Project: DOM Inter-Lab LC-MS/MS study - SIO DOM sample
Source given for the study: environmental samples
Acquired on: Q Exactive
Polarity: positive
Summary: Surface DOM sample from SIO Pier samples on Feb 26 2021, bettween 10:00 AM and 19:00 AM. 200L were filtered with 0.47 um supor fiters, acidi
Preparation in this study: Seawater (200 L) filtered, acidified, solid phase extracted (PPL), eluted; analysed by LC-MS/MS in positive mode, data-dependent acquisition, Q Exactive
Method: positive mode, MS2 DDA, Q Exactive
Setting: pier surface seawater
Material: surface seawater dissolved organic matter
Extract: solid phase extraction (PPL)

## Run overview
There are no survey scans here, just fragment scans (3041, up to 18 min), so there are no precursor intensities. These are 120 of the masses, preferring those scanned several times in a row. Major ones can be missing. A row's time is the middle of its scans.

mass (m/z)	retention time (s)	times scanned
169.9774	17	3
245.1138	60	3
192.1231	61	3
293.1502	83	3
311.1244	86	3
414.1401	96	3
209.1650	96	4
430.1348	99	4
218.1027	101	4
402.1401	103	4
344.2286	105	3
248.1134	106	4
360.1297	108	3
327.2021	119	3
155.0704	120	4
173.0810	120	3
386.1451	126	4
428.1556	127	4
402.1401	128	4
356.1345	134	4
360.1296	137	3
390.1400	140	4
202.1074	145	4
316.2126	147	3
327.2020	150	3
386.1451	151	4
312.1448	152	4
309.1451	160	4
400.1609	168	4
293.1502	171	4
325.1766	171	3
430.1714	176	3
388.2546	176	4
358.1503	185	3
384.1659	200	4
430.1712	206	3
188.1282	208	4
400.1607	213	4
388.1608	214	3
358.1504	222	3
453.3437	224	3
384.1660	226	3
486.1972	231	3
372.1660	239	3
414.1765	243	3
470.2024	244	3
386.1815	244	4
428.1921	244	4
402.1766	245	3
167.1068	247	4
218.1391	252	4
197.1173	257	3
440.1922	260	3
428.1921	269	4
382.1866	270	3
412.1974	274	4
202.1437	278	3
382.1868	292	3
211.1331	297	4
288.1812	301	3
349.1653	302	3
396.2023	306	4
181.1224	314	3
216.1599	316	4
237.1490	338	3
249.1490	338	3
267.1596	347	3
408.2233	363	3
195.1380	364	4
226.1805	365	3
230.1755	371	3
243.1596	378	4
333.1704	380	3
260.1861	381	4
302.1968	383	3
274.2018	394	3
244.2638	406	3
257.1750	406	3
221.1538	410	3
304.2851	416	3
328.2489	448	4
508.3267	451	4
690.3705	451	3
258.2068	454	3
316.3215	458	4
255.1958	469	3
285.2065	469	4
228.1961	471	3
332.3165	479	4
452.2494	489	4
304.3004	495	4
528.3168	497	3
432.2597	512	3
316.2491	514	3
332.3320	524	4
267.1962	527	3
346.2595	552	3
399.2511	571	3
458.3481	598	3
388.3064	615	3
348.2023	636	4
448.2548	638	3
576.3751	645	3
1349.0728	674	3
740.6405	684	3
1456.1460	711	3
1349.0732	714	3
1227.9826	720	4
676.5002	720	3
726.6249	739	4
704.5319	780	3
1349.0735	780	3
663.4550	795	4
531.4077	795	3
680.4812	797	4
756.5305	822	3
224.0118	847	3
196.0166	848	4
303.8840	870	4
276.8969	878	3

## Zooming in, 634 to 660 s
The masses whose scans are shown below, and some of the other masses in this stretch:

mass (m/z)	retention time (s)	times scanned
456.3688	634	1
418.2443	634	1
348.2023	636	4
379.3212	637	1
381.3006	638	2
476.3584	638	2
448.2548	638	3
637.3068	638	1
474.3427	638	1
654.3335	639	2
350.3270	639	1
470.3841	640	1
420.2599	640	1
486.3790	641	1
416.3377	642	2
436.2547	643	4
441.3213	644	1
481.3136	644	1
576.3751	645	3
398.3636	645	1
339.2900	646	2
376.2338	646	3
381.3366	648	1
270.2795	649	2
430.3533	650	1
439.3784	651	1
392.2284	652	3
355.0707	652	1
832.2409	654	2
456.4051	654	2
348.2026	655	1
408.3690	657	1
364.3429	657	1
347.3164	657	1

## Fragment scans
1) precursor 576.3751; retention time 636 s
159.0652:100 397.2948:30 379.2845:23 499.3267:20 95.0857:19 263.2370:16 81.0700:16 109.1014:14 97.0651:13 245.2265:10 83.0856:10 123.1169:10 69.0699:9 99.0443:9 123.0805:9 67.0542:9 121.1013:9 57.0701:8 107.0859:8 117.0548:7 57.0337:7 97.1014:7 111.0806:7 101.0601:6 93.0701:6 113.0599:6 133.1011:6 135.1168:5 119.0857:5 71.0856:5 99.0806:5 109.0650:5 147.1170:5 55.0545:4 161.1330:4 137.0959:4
Ion C29H54NO10+, likely [M+NH4]+ of C29H50O10; structure open.
Possible structures for C29H50O10 [M+NH4]+ (probability):
- 0.11 2,3-diacetyloxypropyl 9,10-diacetyloxyoctadecanoate, CCCCCCCCC(OC(C)=O)C(CCCCCCCC(=O)OCC(COC(C)=O)OC(C)=O)OC(C)=O
- 0.03 1,3-diacetyloxypropan-2-yl 9,10-diacetyloxyoctadecanoate, CCCCCCCCC(OC(C)=O)C(CCCCCCCC(=O)OC(COC(C)=O)COC(C)=O)OC(C)=O
- 0.86 not listed
Fragment ions:
- 55.0545 = C4H7+
- 57.0337 = C3H5O+
- 57.0701 = C4H9+
- 67.0542 = C5H7+
- 69.0699 = C5H9+
- 71.0856 = C5H11+
- 81.0700 = C6H9+
- 83.0856 = C6H11+
- 93.0701 = C7H9+
- 95.0857 = C7H11+
- 97.0651 = C6H9O+
- 97.1014 = C7H13+
- 99.0443 = C5H7O2+
- 99.0806 = C6H11O+
- 101.0601 = C5H9O2+
- 107.0859 = C8H11+
- 109.0650 = C7H9O+
- 109.1014 = C8H13+
- 111.0806 = C7H11O+
- 113.0599 = C6H9O2+
- 117.0548 = C5H9O3+
- 119.0857 = C9H11+
- 123.1169 = C9H15+
- 133.1011 = C10H13+
- 135.1168 = C10H15+
- 137.0959 = C9H13O+
- 147.1170 = C11H15+
- 159.0652 = C7H11O4+
- 161.1330 = C12H17+
- 245.2265 = C18H29+
- 263.2370 = C18H31O+
- 379.2845 = C23H39O4+
- 397.2948 = C23H41O5+
- 499.3267 = C27H47O8+

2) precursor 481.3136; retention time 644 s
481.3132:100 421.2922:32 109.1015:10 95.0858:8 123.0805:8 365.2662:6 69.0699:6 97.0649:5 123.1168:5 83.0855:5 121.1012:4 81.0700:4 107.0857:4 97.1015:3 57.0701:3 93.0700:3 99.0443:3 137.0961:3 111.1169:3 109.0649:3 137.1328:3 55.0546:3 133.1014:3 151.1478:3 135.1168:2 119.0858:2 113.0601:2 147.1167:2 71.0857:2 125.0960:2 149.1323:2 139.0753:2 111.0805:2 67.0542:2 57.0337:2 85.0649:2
Ion C25H46NaO7+, likely [M+Na]+ of C25H46O7; structure open.
Fragment ions:
- 55.0546 = C4H7+
- 57.0337 = C3H5O+
- 57.0701 = C4H9+
- 67.0542 = C5H7+
- 69.0699 = C5H9+
- 71.0857 = C5H11+
- 81.0700 = C6H9+
- 83.0855 = C6H11+
- 85.0649 = C5H9O+
- 93.0700 = C7H9+
- 95.0858 = C7H11+
- 97.0649 = C6H9O+
- 97.1015 = C7H13+
- 99.0443 = C5H7O2+
- 107.0857 = C8H11+
- 109.0649 = C7H9O+
- 109.1015 = C8H13+
- 111.0805 = C7H11O+
- 111.1169 = C8H15+
- 113.0601 = C6H9O2+
- 119.0858 = C9H11+
- 123.1168 = C9H15+
- 125.0960 = C8H13O+
- 133.1014 = C10H13+
- 135.1168 = C10H15+
- 137.0961 = C9H13O+
- 137.1328 = C10H17+
- 139.0753 = C8H11O2+
- 147.1167 = C11H15+
- 149.1323 = C11H17+
- 151.1478 = C11H19+
- 365.2662 = C20H38NaO4+
- 421.2922 = C23H42NaO5+
- 481.3132 = C25H46NaO7+ (precursor)

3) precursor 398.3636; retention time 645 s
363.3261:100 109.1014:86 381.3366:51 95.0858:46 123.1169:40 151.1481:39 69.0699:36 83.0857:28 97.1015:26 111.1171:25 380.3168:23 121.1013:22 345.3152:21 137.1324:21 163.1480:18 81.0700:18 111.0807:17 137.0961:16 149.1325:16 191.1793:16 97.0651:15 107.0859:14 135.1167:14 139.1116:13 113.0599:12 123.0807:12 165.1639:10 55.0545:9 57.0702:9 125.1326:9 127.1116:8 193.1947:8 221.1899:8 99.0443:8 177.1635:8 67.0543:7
Ion C24H48NO3+, likely [M+NH4]+ of C24H44O3; structure open.
Fragment ions:
- 55.0545 = C4H7+
- 57.0702 = C4H9+
- 67.0543 = C5H7+
- 69.0699 = C5H9+
- 81.0700 = C6H9+
- 83.0857 = C6H11+
- 95.0858 = C7H11+
- 97.0651 = C6H9O+
- 97.1015 = C7H13+
- 99.0443 = C5H7O2+
- 107.0859 = C8H11+
- 109.1014 = C8H13+
- 111.0807 = C7H11O+
- 111.1171 = C8H15+
- 113.0599 = C6H9O2+
- 123.1169 = C9H15+
- 125.1326 = C9H17+
- 127.1116 = C8H15O+
- 135.1167 = C10H15+
- 137.0961 = C9H13O+
- 137.1324 = C10H17+
- 139.1116 = C9H15O+
- 149.1325 = C11H17+
- 151.1481 = C11H19+
- 163.1480 = C12H19+
- 165.1639 = C12H21+
- 177.1635 = C13H21+
- 191.1793 = C14H23+
- 193.1947 = C14H25+
- 345.3152 = C24H41O+
- 363.3261 = C24H43O2+
- 381.3366 = C24H45O3+

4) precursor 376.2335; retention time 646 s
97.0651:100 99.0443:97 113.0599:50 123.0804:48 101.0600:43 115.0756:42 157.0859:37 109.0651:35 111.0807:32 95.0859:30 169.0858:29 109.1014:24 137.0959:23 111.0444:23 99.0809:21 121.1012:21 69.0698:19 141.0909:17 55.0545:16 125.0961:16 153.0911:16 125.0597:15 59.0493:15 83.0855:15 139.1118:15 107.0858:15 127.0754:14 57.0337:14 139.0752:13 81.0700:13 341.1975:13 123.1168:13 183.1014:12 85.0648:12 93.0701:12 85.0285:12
Composition C18H34NO7+; not identified further.
Fragment ions:
- 55.0545 = C4H7+
- 57.0337 = C3H5O+
- 59.0493 = C3H7O+
- 69.0698 = C5H9+
- 81.0700 = C6H9+
- 83.0855 = C6H11+
- 85.0285 = C4H5O2+
- 85.0648 = C5H9O+
- 93.0701 = C7H9+
- 95.0859 = C7H11+
- 97.0651 = C6H9O+
- 99.0443 = C5H7O2+
- 99.0809 = C6H11O+
- 101.0600 = C5H9O2+
- 107.0858 = C8H11+
- 109.0651 = C7H9O+
- 109.1014 = C8H13+
- 111.0444 = C6H7O2+
- 111.0807 = C7H11O+
- 113.0599 = C6H9O2+
- 115.0756 = C6H11O2+
- 123.1168 = C9H15+
- 125.0597 = C7H9O2+
- 125.0961 = C8H13O+
- 127.0754 = C7H11O2+
- 137.0959 = C9H13O+
- 139.0752 = C8H11O2+
- 139.1118 = C9H15O+
- 141.0909 = C8H13O2+
- 153.0911 = C9H13O2+
- 157.0859 = C8H13O3+
- 169.0858 = C9H13O3+
- 183.1014 = C10H15O3+

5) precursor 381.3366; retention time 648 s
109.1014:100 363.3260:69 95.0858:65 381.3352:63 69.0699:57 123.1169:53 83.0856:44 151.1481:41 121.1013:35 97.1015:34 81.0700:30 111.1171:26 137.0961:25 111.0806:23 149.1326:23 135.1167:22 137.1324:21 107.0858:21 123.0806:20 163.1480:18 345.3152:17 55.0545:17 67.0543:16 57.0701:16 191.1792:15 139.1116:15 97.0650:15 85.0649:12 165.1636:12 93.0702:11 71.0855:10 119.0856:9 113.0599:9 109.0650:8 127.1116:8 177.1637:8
Elutes with scan 3, and together they fit one molecule, C24H44O3, as [M+NH4]+ there and [M+H]+ here. So this ion is probably C24H45O3+.
Fragment ions:
- 55.0545 = C4H7+
- 57.0701 = C4H9+
- 67.0543 = C5H7+
- 69.0699 = C5H9+
- 71.0855 = C5H11+
- 81.0700 = C6H9+
- 83.0856 = C6H11+
- 85.0649 = C5H9O+
- 93.0702 = C7H9+
- 95.0858 = C7H11+
- 97.0650 = C6H9O+
- 97.1015 = C7H13+
- 107.0858 = C8H11+
- 109.0650 = C7H9O+
- 109.1014 = C8H13+
- 111.0806 = C7H11O+
- 111.1171 = C8H15+
- 113.0599 = C6H9O2+
- 123.1169 = C9H15+
- 127.1116 = C8H15O+
- 135.1167 = C10H15+
- 137.0961 = C9H13O+
- 137.1324 = C10H17+
- 139.1116 = C9H15O+
- 149.1326 = C11H17+
- 151.1481 = C11H19+
- 163.1480 = C12H19+
- 165.1636 = C12H21+
- 177.1637 = C13H21+
- 191.1792 = C14H23+
- 345.3152 = C24H41O+
- 363.3260 = C24H43O2+
- 381.3352 = C24H45O3+ (precursor)

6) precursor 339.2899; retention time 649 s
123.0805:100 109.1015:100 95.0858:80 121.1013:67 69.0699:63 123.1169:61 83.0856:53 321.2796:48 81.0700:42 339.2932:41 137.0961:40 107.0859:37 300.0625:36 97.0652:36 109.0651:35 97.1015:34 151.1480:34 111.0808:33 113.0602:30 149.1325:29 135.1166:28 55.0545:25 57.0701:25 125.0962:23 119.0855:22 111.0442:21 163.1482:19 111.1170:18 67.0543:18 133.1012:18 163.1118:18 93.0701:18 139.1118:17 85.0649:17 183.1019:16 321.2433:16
Composition C21H39O3+; not identified further.
Fragment ions:
- 55.0545 = C4H7+
- 57.0701 = C4H9+
- 67.0543 = C5H7+
- 69.0699 = C5H9+
- 81.0700 = C6H9+
- 83.0856 = C6H11+
- 85.0649 = C5H9O+
- 93.0701 = C7H9+
- 95.0858 = C7H11+
- 97.0652 = C6H9O+
- 97.1015 = C7H13+
- 107.0859 = C8H11+
- 109.0651 = C7H9O+
- 109.1015 = C8H13+
- 111.0442 = C6H7O2+
- 111.0808 = C7H11O+
- 111.1170 = C8H15+
- 113.0602 = C6H9O2+
- 119.0855 = C9H11+
- 123.1169 = C9H15+
- 125.0962 = C8H13O+
- 133.1012 = C10H13+
- 135.1166 = C10H15+
- 137.0961 = C9H13O+
- 139.1118 = C9H15O+
- 149.1325 = C11H17+
- 151.1480 = C11H19+
- 163.1118 = C11H15O+
- 163.1482 = C12H19+
- 183.1019 = C10H15O3+
- 321.2796 = C21H37O2+
- 339.2932 = C21H39O3+ (precursor)

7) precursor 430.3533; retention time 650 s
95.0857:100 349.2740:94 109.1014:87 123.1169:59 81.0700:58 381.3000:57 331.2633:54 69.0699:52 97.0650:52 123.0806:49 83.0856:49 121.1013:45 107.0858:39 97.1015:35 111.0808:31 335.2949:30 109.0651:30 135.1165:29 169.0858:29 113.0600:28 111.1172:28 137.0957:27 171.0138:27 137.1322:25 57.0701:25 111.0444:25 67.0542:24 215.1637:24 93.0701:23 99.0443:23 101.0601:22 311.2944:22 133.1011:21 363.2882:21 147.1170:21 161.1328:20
Composition C24H48NO5+; not identified further.
Fragment ions:
- 57.0701 = C4H9+
- 67.0542 = C5H7+
- 69.0699 = C5H9+
- 81.0700 = C6H9+
- 83.0856 = C6H11+
- 93.0701 = C7H9+
- 95.0857 = C7H11+
- 97.0650 = C6H9O+
- 97.1015 = C7H13+
- 99.0443 = C5H7O2+
- 101.0601 = C5H9O2+
- 107.0858 = C8H11+
- 109.0651 = C7H9O+
- 109.1014 = C8H13+
- 111.0444 = C6H7O2+
- 111.0808 = C7H11O+
- 111.1172 = C8H15+
- 113.0600 = C6H9O2+
- 123.1169 = C9H15+
- 133.1011 = C10H13+
- 135.1165 = C10H15+
- 137.0957 = C9H13O+
- 137.1322 = C10H17+
- 147.1170 = C11H15+
- 161.1328 = C12H17+
- 169.0858 = C9H13O3+
- 215.1637 = C12H23O3+
- 311.2944 = C20H39O2+
- 331.2633 = C22H35O2+
- 335.2949 = C22H39O2+
- 349.2740 = C22H37O3+
- 381.3000 = C23H41O4+

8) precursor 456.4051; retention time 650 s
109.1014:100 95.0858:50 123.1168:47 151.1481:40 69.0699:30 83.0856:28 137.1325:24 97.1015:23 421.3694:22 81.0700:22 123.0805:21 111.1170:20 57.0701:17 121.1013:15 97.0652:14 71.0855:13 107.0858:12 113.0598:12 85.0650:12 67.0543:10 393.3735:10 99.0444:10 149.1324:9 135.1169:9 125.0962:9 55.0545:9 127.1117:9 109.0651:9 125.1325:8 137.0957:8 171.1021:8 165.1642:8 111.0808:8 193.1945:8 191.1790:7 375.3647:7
Composition C27H54NO4+; not identified further.
Fragment ions:
- 55.0545 = C4H7+
- 57.0701 = C4H9+
- 67.0543 = C5H7+
- 69.0699 = C5H9+
- 71.0855 = C5H11+
- 81.0700 = C6H9+
- 83.0856 = C6H11+
- 85.0650 = C5H9O+
- 95.0858 = C7H11+
- 97.0652 = C6H9O+
- 97.1015 = C7H13+
- 99.0444 = C5H7O2+
- 107.0858 = C8H11+
- 109.0651 = C7H9O+
- 109.1014 = C8H13+
- 111.0808 = C7H11O+
- 111.1170 = C8H15+
- 113.0598 = C6H9O2+
- 123.1168 = C9H15+
- 125.0962 = C8H13O+
- 125.1325 = C9H17+
- 127.1117 = C8H15O+
- 135.1169 = C10H15+
- 137.0957 = C9H13O+
- 137.1325 = C10H17+
- 149.1324 = C11H17+
- 151.1481 = C11H19+
- 165.1642 = C12H21+
- 171.1021 = C9H15O3+
- 191.1790 = C14H23+
- 193.1945 = C14H25+
- 393.3735 = C26H49O2+

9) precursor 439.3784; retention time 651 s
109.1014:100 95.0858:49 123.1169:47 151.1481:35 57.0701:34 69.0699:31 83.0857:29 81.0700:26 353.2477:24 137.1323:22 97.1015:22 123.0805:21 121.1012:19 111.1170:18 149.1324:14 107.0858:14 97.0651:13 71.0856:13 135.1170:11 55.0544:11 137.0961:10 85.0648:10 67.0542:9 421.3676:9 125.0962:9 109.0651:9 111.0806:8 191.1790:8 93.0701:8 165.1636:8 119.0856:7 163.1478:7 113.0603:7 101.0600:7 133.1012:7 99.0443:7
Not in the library, but it fragments like MG 24:1 offset by -2.0157 = -H2. Formula C27H50O4, [M+H]+. The link is tentative.
Fragment ions:
- 55.0544 = C4H7+
- 57.0701 = C4H9+
- 67.0542 = C5H7+
- 69.0699 = C5H9+
- 71.0856 = C5H11+
- 81.0700 = C6H9+
- 83.0857 = C6H11+
- 85.0648 = C5H9O+
- 93.0701 = C7H9+
- 95.0858 = C7H11+
- 97.0651 = C6H9O+
- 97.1015 = C7H13+
- 107.0858 = C8H11+
- 109.0651 = C7H9O+
- 109.1014 = C8H13+
- 111.0806 = C7H11O+
- 111.1170 = C8H15+
- 119.0856 = C9H11+
- 123.1169 = C9H15+
- 125.0962 = C8H13O+
- 133.1012 = C10H13+
- 135.1170 = C10H15+
- 137.0961 = C9H13O+
- 137.1323 = C10H17+
- 149.1324 = C11H17+
- 151.1481 = C11H19+
- 163.1478 = C12H19+
- 191.1790 = C14H23+

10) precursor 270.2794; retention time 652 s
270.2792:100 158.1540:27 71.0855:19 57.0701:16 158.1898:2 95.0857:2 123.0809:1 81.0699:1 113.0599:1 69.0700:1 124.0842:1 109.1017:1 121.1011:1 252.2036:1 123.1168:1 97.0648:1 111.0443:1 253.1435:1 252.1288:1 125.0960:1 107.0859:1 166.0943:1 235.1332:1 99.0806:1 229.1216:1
Ion C17H36NO+, likely [M+H]+ of C17H35NO; structure open.
Possible structures for C17H35NO [M+H]+ (probability):
- 0.28 N,N-bis(2-ethylhexyl)formamide, CCCCC(CC)CN(C=O)CC(CC)CCCC
- 0.06 N,N-dioctylformamide, CCCCCCCCN(C=O)CCCCCCCC
- 0.04 N-octylnonanamide, CCCCCCCCNC(=O)CCCCCCCC
- 0.62 not listed
Fragment ions:
- 57.0701 = C4H9+
- 71.0855 = C5H11+
- 81.0699 = C6H9+
- 95.0857 = C7H11+
- 158.1540 = C9H20NO+
- 158.1898 = C10H24N+
- 270.2792 = C17H36NO+ (precursor)

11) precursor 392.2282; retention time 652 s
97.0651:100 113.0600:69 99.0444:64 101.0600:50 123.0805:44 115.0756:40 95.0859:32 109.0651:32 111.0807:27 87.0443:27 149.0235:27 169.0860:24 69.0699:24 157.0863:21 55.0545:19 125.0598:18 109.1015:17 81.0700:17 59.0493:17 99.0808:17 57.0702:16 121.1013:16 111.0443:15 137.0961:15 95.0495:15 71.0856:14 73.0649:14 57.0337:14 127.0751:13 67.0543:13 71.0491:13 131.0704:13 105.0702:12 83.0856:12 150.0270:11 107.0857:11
Ion C18H34NO8+, likely [M+NH4]+ of C18H30O8; structure open.
Possible structures for C18H30O8 [M+NH4]+ (probability):
- 0.06 CC(OCC1CO1)C(OCC1CO1)C(OCC1CO1)C(C)OCC1CO1
- 0.04 C(OCC(COCC1CO1)C(COCC1CO1)COCC1CO1)C1CO1
- 0.90 not listed
Fragment ions:
- 55.0545 = C4H7+
- 57.0337 = C3H5O+
- 57.0702 = C4H9+
- 59.0493 = C3H7O+
- 67.0543 = C5H7+
- 69.0699 = C5H9+
- 71.0491 = C4H7O+
- 71.0856 = C5H11+
- 73.0649 = C4H9O+
- 81.0700 = C6H9+
- 83.0856 = C6H11+
- 87.0443 = C4H7O2+
- 95.0495 = C6H7O+
- 95.0859 = C7H11+
- 97.0651 = C6H9O+
- 99.0444 = C5H7O2+
- 99.0808 = C6H11O+
- 101.0600 = C5H9O2+
- 105.0702 = C8H9+
- 107.0857 = C8H11+
- 109.0651 = C7H9O+
- 109.1015 = C8H13+
- 111.0443 = C6H7O2+
- 111.0807 = C7H11O+
- 113.0600 = C6H9O2+
- 115.0756 = C6H11O2+
- 125.0598 = C7H9O2+
- 127.0751 = C7H11O2+
- 131.0704 = C6H11O3+
- 137.0961 = C9H13O+
- 149.0235 = C8H5O3+
- 157.0863 = C8H13O3+
- 169.0860 = C9H13O3+

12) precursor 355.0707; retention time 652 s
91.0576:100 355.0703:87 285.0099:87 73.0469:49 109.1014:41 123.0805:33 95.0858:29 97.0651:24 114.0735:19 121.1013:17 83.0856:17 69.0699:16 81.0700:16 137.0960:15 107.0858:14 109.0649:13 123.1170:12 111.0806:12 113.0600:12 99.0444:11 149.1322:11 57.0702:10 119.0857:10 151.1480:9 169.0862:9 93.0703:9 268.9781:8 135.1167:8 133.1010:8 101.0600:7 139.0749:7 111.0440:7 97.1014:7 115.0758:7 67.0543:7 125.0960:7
Reads as siloxane background ion. A better scan would help confirm this.

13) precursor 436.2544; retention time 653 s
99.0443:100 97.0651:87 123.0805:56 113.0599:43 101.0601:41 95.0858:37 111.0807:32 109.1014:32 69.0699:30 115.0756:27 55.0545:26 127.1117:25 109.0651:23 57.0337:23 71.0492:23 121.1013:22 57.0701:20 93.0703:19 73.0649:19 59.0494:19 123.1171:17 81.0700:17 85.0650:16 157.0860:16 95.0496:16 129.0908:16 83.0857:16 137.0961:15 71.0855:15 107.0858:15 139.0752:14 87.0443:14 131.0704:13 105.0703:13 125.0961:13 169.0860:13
Ion C20H38NO9+, likely [M+NH4]+ of C20H34O9; structure open.
Fragment ions:
- 55.0545 = C4H7+
- 57.0337 = C3H5O+
- 57.0701 = C4H9+
- 59.0494 = C3H7O+
- 69.0699 = C5H9+
- 71.0492 = C4H7O+
- 71.0855 = C5H11+
- 73.0649 = C4H9O+
- 81.0700 = C6H9+
- 83.0857 = C6H11+
- 85.0650 = C5H9O+
- 87.0443 = C4H7O2+
- 93.0703 = C7H9+
- 95.0496 = C6H7O+
- 95.0858 = C7H11+
- 97.0651 = C6H9O+
- 99.0443 = C5H7O2+
- 101.0601 = C5H9O2+
- 105.0703 = C8H9+
- 107.0858 = C8H11+
- 109.0651 = C7H9O+
- 109.1014 = C8H13+
- 111.0807 = C7H11O+
- 113.0599 = C6H9O2+
- 115.0756 = C6H11O2+
- 123.1171 = C9H15+
- 125.0961 = C8H13O+
- 127.1117 = C8H15O+
- 129.0908 = C7H13O2+
- 131.0704 = C6H11O3+
- 137.0961 = C9H13O+
- 139.0752 = C8H11O2+
- 157.0860 = C8H13O3+
- 169.0860 = C9H13O3+

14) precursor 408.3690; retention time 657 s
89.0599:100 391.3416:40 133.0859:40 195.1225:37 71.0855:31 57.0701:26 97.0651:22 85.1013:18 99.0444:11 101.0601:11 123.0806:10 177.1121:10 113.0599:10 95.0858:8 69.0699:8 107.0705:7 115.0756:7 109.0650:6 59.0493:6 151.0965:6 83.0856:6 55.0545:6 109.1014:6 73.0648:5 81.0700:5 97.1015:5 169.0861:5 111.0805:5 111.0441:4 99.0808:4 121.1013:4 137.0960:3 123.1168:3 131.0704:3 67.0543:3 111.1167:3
Tentatively 2-[2-[2-(2-tetradecoxyethoxy)ethoxy]ethoxy]ethanol, CCCCCCCCCCCCCCOCCOCCOCCOCCO or a related isomer (C22H46O5, [M+NH4]+).
Fragment ions:
- 55.0545 = C4H7+
- 57.0701 = C4H9+
- 59.0493 = C3H7O+
- 69.0699 = C5H9+
- 71.0855 = C5H11+
- 73.0648 = C4H9O+
- 81.0700 = C6H9+
- 83.0856 = C6H11+
- 85.1013 = C6H13+
- 95.0858 = C7H11+
- 97.0651 = C6H9O+
- 97.1015 = C7H13+
- 99.0444 = C5H7O2+
- 101.0601 = C5H9O2+
- 107.0705 = C4H11O3+
- 109.0650 = C7H9O+
- 109.1014 = C8H13+
- 111.0805 = C7H11O+
- 113.0599 = C6H9O2+
- 115.0756 = C6H11O2+
- 151.0965 = C6H15O4+
- 195.1225 = C8H19O5+
- 391.3416 = C22H47O5+

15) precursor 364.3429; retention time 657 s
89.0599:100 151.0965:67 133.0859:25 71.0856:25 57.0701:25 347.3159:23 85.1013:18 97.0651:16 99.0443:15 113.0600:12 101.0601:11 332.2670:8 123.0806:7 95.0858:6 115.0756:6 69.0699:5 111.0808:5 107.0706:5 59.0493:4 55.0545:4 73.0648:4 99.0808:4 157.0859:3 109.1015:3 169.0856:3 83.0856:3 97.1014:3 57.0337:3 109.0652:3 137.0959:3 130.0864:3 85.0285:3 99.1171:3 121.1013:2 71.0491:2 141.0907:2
Tentatively 2-[2-(2-tetradecoxyethoxy)ethoxy]ethanol, CCCCCCCCCCCCCCOCCOCCOCCO or a related isomer (C20H42O4, [M+NH4]+).
Fragment ions:
- 55.0545 = C4H7+
- 57.0701 = C4H9+
- 59.0493 = C3H7O+
- 69.0699 = C5H9+
- 71.0856 = C5H11+
- 73.0648 = C4H9O+
- 85.1013 = C6H13+
- 95.0858 = C7H11+
- 97.0651 = C6H9O+
- 99.0443 = C5H7O2+
- 101.0601 = C5H9O2+
- 107.0706 = C4H11O3+
- 111.0808 = C7H11O+
- 113.0600 = C6H9O2+
- 115.0756 = C6H11O2+
- 151.0965 = C6H15O4+
- 347.3159 = C20H43O4+

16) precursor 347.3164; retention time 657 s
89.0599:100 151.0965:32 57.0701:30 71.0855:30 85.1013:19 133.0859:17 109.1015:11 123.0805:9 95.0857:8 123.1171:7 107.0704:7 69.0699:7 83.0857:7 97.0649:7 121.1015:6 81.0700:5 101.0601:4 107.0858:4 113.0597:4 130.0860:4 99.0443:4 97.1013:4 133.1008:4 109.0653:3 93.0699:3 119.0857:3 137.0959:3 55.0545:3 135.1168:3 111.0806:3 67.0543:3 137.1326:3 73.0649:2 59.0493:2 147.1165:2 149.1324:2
Elutes with scan 15, and together they fit one molecule, C20H42O4, as [M+NH4]+ there and [M+H]+ here. Tentatively 2-[2-(2-tetradecoxyethoxy)ethoxy]ethanol, CCCCCCCCCCCCCCOCCOCCOCCO or a related isomer (C20H42O4, [M+H]+).
Fragment ions:
- 57.0701 = C4H9+
- 69.0699 = C5H9+
- 71.0855 = C5H11+
- 81.0700 = C6H9+
- 83.0857 = C6H11+
- 85.1013 = C6H13+
- 95.0857 = C7H11+
- 97.0649 = C6H9O+
- 101.0601 = C5H9O2+
- 107.0704 = C4H11O3+
- 109.1015 = C8H13+
- 123.1171 = C9H15+
- 151.0965 = C6H15O4+

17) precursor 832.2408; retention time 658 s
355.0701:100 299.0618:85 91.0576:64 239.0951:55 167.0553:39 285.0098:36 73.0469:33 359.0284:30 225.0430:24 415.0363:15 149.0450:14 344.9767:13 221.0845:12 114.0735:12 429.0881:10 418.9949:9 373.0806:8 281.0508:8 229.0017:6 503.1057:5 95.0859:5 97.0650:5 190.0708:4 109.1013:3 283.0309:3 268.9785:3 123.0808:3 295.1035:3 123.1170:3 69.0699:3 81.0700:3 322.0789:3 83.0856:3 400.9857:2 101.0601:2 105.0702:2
Reads as siloxane background ion.

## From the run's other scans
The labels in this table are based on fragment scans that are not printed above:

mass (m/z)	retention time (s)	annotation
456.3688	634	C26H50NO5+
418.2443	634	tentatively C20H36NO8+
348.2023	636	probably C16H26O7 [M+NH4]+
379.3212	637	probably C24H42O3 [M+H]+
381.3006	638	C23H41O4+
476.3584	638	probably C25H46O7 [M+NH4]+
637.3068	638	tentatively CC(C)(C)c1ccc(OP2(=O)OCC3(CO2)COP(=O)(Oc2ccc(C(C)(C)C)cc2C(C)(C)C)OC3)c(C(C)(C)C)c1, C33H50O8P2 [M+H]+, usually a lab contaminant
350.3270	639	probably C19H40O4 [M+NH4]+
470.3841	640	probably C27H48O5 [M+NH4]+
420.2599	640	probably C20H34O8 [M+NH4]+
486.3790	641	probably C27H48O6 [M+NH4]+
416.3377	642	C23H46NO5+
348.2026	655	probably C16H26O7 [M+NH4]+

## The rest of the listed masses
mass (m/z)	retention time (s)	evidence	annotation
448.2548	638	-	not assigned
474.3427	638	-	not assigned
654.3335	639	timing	probably [M+NH4]+ of the molecule that gives 637.3068 (C33H50O8P2), usually a lab contaminant
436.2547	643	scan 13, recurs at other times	probably C20H34O9 [M+NH4]+ (perhaps background, or a peak's tail)
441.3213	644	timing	probably [M+H-H2O]+ of the molecule that gives 481.3136 (C25H46O7)
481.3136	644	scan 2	probably C25H46O7 [M+Na]+
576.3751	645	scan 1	probably C29H50O10 [M+NH4]+
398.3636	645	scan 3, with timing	probably [M+NH4]+ of the molecule that gives 381.3366 (C24H44O3)
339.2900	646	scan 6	C21H39O3+
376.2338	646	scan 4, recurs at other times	C18H34NO7+ (perhaps background, or a peak's tail)
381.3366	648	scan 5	probably C24H44O3 [M+H]+
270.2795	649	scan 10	probably C17H35NO [M+H]+
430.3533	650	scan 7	C24H48NO5+
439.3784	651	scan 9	probably C27H50O4 [M+H]+
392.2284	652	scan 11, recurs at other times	probably C18H30O8 [M+NH4]+ (perhaps background, or a peak's tail)
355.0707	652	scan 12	probably a siloxane background ion
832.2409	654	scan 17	probably a siloxane background ion
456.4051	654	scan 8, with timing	probably [M+NH4]+ of the molecule that gives 439.3784 (C27H50O4)
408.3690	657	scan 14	tentatively 2-[2-[2-(2-tetradecoxyethoxy)ethoxy]ethoxy]ethanol or an isomer, C22H46O5 [M+NH4]+, usually a lab contaminant
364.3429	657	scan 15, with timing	probably [M+NH4]+ of the molecule that gives 347.3164 (tentatively 2-[2-(2-tetradecoxyethoxy)ethoxy]ethanol or an isomer), usually a lab contaminant
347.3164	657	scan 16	tentatively 2-[2-(2-tetradecoxyethoxy)ethoxy]ethanol or an isomer, C20H42O4 [M+H]+, usually a lab contaminant

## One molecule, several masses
- At 638 s, 2 masses probably come from one molecule, tentatively CC(C)(C)c1ccc(OP2(=O)OCC3(CO2)COP(=O)(Oc2ccc(C(C)(C)C)cc2C(C)(C)C)OC3)c(C(C)(C)C)c1 (C33H50O8P2), usually a lab contaminant: 637.3068 [M+H]+ and 654.3335 [M+NH4]+.
- At 644 s, 2 masses probably come from one molecule, C25H46O7: 481.3136 [M+Na]+ and 441.3213 [M+H-H2O]+.
- At 648 s, 2 masses probably come from one molecule, C24H44O3: 381.3366 [M+H]+ and 398.3636 [M+NH4]+.
- At 651 s, 2 masses probably come from one molecule, C27H50O4: 439.3784 [M+H]+ and 456.4051 [M+NH4]+.
- At 657 s, 2 masses probably come from one molecule, tentatively 2-[2-(2-tetradecoxyethoxy)ethoxy]ethanol or an isomer (C20H42O4), usually a lab contaminant: 347.3164 [M+H]+ and 364.3429 [M+NH4]+.